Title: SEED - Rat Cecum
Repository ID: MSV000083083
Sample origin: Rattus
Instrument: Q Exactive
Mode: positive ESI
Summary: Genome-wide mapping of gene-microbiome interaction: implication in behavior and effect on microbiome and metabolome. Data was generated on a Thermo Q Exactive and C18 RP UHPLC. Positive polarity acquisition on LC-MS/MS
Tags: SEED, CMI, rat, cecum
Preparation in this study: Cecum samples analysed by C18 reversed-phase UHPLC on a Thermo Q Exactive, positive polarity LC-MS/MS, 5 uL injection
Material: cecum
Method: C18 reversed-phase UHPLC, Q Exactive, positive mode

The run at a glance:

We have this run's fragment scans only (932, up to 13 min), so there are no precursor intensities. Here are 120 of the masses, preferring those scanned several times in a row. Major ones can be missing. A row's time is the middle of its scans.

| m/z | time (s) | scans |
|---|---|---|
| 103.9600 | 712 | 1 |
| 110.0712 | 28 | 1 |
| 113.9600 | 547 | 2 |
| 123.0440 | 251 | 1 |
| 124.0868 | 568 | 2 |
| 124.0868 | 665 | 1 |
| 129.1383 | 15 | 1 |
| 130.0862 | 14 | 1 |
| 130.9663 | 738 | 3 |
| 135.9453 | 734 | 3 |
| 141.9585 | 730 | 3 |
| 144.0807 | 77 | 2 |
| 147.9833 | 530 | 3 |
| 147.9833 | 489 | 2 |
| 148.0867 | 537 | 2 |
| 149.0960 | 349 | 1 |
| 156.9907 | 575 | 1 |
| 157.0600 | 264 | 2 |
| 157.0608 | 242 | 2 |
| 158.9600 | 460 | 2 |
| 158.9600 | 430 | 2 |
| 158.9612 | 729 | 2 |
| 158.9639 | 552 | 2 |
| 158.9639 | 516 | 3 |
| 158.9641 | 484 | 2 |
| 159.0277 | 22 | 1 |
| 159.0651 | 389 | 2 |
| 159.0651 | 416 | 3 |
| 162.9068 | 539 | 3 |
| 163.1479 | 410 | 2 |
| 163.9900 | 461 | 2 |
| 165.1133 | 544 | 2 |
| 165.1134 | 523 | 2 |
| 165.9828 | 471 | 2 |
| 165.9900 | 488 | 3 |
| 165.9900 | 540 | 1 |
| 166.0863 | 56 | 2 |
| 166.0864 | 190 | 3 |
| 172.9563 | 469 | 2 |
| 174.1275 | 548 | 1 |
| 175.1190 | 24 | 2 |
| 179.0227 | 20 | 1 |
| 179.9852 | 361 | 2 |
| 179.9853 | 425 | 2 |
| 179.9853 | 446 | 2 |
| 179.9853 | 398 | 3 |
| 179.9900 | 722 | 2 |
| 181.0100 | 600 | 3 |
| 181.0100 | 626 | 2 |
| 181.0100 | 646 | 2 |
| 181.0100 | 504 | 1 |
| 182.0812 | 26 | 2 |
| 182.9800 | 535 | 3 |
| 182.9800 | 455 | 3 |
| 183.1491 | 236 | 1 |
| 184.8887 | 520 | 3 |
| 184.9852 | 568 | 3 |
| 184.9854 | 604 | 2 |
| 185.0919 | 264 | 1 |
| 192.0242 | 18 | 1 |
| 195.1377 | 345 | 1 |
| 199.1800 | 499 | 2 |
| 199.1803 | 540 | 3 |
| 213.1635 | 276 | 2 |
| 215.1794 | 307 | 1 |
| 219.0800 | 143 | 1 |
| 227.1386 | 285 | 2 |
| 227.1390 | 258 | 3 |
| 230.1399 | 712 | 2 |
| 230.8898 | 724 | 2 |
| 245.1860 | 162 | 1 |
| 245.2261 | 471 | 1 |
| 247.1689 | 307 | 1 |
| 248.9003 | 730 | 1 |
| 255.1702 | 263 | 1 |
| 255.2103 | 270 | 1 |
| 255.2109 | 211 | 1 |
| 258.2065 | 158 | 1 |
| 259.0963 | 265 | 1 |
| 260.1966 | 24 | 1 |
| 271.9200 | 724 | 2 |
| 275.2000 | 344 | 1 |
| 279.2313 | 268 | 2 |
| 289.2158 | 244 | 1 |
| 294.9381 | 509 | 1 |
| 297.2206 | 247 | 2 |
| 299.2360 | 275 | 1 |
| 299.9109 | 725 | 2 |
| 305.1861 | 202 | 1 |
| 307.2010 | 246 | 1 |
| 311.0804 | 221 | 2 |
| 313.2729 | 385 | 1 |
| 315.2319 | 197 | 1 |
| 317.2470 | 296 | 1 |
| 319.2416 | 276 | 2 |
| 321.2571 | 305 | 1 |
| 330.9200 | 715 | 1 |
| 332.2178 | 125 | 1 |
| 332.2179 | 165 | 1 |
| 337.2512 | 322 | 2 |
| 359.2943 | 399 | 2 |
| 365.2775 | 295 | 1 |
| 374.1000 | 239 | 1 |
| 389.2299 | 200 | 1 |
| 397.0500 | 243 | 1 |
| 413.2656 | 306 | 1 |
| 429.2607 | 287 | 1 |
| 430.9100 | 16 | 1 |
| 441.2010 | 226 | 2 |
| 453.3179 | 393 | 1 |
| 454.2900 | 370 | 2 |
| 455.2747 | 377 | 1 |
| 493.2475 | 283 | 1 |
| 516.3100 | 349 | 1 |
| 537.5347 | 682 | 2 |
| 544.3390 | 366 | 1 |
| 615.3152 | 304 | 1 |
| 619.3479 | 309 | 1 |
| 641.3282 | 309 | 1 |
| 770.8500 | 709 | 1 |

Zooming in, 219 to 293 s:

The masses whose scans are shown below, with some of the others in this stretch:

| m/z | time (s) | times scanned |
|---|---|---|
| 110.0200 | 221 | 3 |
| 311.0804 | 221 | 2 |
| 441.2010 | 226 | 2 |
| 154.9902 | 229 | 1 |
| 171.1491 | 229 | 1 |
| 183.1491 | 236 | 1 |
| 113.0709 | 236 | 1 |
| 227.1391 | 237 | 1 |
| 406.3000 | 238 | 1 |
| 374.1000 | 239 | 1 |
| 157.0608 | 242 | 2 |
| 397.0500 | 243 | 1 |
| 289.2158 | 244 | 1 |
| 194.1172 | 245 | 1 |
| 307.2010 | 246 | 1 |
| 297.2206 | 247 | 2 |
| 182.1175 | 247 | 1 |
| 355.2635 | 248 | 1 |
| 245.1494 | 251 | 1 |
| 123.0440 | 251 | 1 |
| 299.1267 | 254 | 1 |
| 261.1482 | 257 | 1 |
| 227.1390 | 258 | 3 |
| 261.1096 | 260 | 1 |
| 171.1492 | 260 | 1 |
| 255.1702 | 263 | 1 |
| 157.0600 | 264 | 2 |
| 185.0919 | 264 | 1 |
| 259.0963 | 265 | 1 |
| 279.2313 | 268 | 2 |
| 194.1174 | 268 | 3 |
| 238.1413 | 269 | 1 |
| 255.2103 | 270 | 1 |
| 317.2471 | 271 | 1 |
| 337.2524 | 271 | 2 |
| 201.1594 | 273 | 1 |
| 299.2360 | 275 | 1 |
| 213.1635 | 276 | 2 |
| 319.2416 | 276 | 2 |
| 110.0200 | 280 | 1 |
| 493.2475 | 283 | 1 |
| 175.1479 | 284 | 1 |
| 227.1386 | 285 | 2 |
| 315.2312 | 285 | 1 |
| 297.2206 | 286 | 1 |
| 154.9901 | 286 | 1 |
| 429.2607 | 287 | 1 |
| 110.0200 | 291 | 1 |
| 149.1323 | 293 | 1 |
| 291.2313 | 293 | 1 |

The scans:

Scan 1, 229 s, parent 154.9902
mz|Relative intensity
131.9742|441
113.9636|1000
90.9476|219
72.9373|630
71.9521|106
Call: Likely inorganic or metal-containing ion.

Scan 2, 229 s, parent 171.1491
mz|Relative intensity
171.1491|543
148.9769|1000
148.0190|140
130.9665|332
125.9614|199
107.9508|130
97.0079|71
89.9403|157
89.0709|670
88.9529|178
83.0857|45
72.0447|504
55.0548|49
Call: Fragments: 89.0709 C3H9N2O+, 83.0857 C6H11+, 72.0447 C3H6NO+, 55.0548 C4H7+. Tentative composition C9H19N2O+. Some main peaks are unassigned, so the spectrum may be mixed.

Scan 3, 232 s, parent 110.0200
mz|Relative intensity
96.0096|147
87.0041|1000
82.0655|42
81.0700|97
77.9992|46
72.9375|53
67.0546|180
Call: Likely inorganic or metal-containing ion. A better scan would help confirm this.

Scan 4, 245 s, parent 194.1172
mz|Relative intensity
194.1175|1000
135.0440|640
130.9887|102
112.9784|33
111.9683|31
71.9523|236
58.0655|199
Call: Likely formula C11H16NO2 ([M]+, ion C11H16NO2+).
Candidates for C11H16NO2 [M]+, with the chance of each:
- (4-carboxyphenyl)methyl-trimethylazanium, C[N+](C)(C)Cc1ccc(C(=O)O)cc1, p=48%
- (3-carboxyphenyl)methyl-trimethylazanium, C[N+](C)(C)Cc1cccc(C(=O)O)c1, p=3%
- none of these, p=49%

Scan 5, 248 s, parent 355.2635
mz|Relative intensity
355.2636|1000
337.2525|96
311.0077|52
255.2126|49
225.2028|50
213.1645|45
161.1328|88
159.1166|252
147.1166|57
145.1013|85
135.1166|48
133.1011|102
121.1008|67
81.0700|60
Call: Assigned ions: 337.2525 C24H33O+, 159.1166 C12H15+, 133.1011 C10H13+. Tentative composition C24H35O2+.

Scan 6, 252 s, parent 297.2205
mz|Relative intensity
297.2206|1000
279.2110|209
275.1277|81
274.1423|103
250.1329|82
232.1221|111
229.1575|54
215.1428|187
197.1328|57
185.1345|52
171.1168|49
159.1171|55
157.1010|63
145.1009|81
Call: Fragment formulas: 279.2110 C21H27+, 215.1428 C15H19O+. Tentative composition C21H29O+.

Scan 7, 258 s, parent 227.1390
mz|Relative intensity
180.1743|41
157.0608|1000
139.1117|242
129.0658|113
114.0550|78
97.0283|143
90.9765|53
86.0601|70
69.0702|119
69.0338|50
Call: [M+H]+ of C11H18N2O3, probably pentobarbital, CCCC(C)C1(CC)C(=O)NC(=O)NC1=O. Likely class: Diazines.
Candidates for C11H18N2O3 [M+H]+, with the chance of each:
- pentobarbital, CCCC(C)C1(CC)C(=O)NC(=O)NC1=O, p=83%
- 5-ethyl-5-pentan-3-yl-1,3-diazinane-2,4,6-trione, CCC(CC)C1(CC)C(=O)NC(=O)NC1=O, p=4%
- Amobarbital, CCC1(CCC(C)C)C(=O)N=C(O)NC1=O, p=3%
- none of these, p=10%

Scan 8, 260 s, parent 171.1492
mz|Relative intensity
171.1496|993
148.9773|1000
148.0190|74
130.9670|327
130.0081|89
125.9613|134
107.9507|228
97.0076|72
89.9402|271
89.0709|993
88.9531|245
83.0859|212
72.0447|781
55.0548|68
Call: Tentative composition C9H19N2O+.

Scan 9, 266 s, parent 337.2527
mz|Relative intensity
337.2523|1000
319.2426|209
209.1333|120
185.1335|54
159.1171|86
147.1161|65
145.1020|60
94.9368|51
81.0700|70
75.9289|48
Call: Composition C24H33O+; not identified further. A better scan would help confirm this.
Candidates for C24H32O [M+H]+, with the chance of each:
- C=C1C=C2C(C)=CC3C4CCC(C(C)=O)C4(C)CCC3C2(C)C2CC12, p=9%
- CC12CCC(C3=CC=CC3)=CC1=CCC1C2CCC2(C)C(O)CCC12, p=6%
- none of these, p=85%

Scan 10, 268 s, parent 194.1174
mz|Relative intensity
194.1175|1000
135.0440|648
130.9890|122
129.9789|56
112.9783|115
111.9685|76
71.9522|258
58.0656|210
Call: Likely formula C11H16NO2 ([M]+, ion C11H16NO2+).
Candidates for C11H16NO2 [M]+, with the chance of each:
- (4-carboxyphenyl)methyl-trimethylazanium, C[N+](C)(C)Cc1ccc(C(=O)O)cc1, p=48%
- (3-carboxyphenyl)methyl-trimethylazanium, C[N+](C)(C)Cc1cccc(C(=O)O)c1, p=3%
- none of these, p=49%

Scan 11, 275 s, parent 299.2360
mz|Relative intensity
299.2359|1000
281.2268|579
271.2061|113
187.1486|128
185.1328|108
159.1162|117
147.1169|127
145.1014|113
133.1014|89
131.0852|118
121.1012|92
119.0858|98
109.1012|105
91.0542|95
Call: Composition C21H31O+; not identified further. A better scan would help confirm this.

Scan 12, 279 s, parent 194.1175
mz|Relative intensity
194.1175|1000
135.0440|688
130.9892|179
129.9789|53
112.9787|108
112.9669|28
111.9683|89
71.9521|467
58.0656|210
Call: Likely formula C11H16NO2 ([M]+, ion C11H16NO2+).
Candidates for C11H16NO2 [M]+, with the chance of each:
- (4-carboxyphenyl)methyl-trimethylazanium, C[N+](C)(C)Cc1ccc(C(=O)O)cc1, p=48%
- (3-carboxyphenyl)methyl-trimethylazanium, C[N+](C)(C)Cc1cccc(C(=O)O)c1, p=3%
- none of these, p=49%

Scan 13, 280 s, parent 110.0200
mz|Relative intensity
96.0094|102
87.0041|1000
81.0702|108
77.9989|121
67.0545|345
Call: Unknown.

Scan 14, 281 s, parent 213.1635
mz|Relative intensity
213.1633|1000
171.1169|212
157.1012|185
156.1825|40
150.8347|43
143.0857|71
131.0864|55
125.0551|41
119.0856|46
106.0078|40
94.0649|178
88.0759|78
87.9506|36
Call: Tentative composition C16H21+.

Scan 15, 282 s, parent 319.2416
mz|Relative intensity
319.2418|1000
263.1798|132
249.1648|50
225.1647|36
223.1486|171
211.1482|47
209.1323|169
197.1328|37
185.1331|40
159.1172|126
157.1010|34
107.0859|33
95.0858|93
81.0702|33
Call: Fragments: 263.1798 C20H23+, 223.1486 C17H19+, 209.1323 C16H17+, 159.1172 C12H15+. Tentative composition C24H31+.

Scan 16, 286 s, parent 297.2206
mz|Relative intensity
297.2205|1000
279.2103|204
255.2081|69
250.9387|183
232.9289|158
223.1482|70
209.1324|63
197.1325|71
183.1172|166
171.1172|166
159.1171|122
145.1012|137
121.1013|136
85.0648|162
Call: Tentative composition C21H29O+.
Candidates for C21H30O2 [M+H-H2O]+, with the chance of each:
- 7-Dehydropregnenolone, CC(=O)C1CCC2C3=CC=C4CC(O)CCC4(C)C3CCC12C, p=10%
- CC(=O)C1CCC2C3=CC=C4CCCCC4(C)C3C(O)CC12C, p=5%
- none of these, p=85%

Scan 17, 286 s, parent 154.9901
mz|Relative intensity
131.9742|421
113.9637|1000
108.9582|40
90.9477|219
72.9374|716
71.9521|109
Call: Likely inorganic or metal-containing ion.

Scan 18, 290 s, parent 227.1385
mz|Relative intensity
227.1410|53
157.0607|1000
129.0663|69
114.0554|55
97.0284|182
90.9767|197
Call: [M+H]+ of C11H18N2O3, probably pentobarbital, CCCC(C)C1(CC)C(=O)NC(=O)NC1=O.
Candidates for C11H18N2O3 [M+H]+, with the chance of each:
- pentobarbital, CCCC(C)C1(CC)C(=O)NC(=O)NC1=O, p=75%
- 5-ethyl-5-pentan-3-yl-1,3-diazinane-2,4,6-trione, CCC(CC)C1(CC)C(=O)NC(=O)NC1=O, p=5%
- none of these, p=20%

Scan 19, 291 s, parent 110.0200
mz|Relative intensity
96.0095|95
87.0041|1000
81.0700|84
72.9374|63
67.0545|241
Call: Likely inorganic or metal-containing ion. A better scan would help confirm this.

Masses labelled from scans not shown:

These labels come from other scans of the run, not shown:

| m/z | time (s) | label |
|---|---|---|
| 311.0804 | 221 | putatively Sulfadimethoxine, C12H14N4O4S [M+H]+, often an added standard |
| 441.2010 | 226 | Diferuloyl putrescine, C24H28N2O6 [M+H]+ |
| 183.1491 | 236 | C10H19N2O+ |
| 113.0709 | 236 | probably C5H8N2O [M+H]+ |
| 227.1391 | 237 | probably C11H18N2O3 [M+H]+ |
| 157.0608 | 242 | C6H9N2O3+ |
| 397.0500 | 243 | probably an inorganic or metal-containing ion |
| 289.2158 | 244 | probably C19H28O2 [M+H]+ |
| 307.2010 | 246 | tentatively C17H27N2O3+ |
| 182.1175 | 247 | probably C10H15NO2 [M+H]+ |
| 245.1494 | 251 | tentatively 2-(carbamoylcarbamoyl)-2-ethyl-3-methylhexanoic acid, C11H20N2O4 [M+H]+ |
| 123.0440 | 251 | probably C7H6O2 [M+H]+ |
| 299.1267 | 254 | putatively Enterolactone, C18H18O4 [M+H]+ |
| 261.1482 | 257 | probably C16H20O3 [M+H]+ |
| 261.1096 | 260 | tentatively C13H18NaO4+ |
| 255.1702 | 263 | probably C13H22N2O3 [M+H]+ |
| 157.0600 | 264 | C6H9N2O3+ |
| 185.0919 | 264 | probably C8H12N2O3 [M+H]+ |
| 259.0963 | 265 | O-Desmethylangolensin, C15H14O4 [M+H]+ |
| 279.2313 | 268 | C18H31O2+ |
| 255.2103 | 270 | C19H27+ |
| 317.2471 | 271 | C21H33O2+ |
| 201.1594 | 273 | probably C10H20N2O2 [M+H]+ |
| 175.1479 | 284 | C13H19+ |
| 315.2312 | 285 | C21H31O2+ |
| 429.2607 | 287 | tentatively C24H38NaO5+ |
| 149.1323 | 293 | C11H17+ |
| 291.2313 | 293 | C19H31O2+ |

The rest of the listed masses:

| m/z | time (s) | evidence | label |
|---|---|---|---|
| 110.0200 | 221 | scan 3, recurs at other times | probably an inorganic or metal-containing ion (perhaps background, or a peak's tail) |
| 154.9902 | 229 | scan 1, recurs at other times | probably an inorganic or metal-containing ion (perhaps background, or a peak's tail) |
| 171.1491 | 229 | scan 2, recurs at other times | tentatively C9H19N2O+ (the spectrum may be mixed) (perhaps background, or a peak's tail) |
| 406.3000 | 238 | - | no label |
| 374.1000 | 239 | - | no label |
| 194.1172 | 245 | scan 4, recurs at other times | probably C11H16NO2 [M]+ (perhaps background, or a peak's tail) |
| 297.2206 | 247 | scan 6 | tentatively C21H29O+ |
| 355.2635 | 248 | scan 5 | tentatively C24H35O2+ |
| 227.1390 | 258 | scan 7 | likely pentobarbital, C11H18N2O3 [M+H]+ |
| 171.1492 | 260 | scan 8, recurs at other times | tentatively C9H19N2O+ (perhaps background, or a peak's tail) |
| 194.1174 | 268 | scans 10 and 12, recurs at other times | probably C11H16NO2 [M]+ (perhaps background, or a peak's tail) |
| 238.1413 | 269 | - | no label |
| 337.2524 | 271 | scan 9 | probably C24H33O+ |
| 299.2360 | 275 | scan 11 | probably C21H31O+ |
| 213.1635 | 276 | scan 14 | tentatively C16H21+ |
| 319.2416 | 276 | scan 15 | tentatively C24H31+ |
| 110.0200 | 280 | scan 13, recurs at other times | no label (perhaps background, or a peak's tail) |
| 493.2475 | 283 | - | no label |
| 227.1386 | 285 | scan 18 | likely pentobarbital, C11H18N2O3 [M+H]+ |
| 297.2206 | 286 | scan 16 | tentatively C21H29O+ |
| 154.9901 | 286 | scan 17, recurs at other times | probably an inorganic or metal-containing ion (perhaps background, or a peak's tail) |
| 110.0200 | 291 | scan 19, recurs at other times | probably an inorganic or metal-containing ion (perhaps background, or a peak's tail) |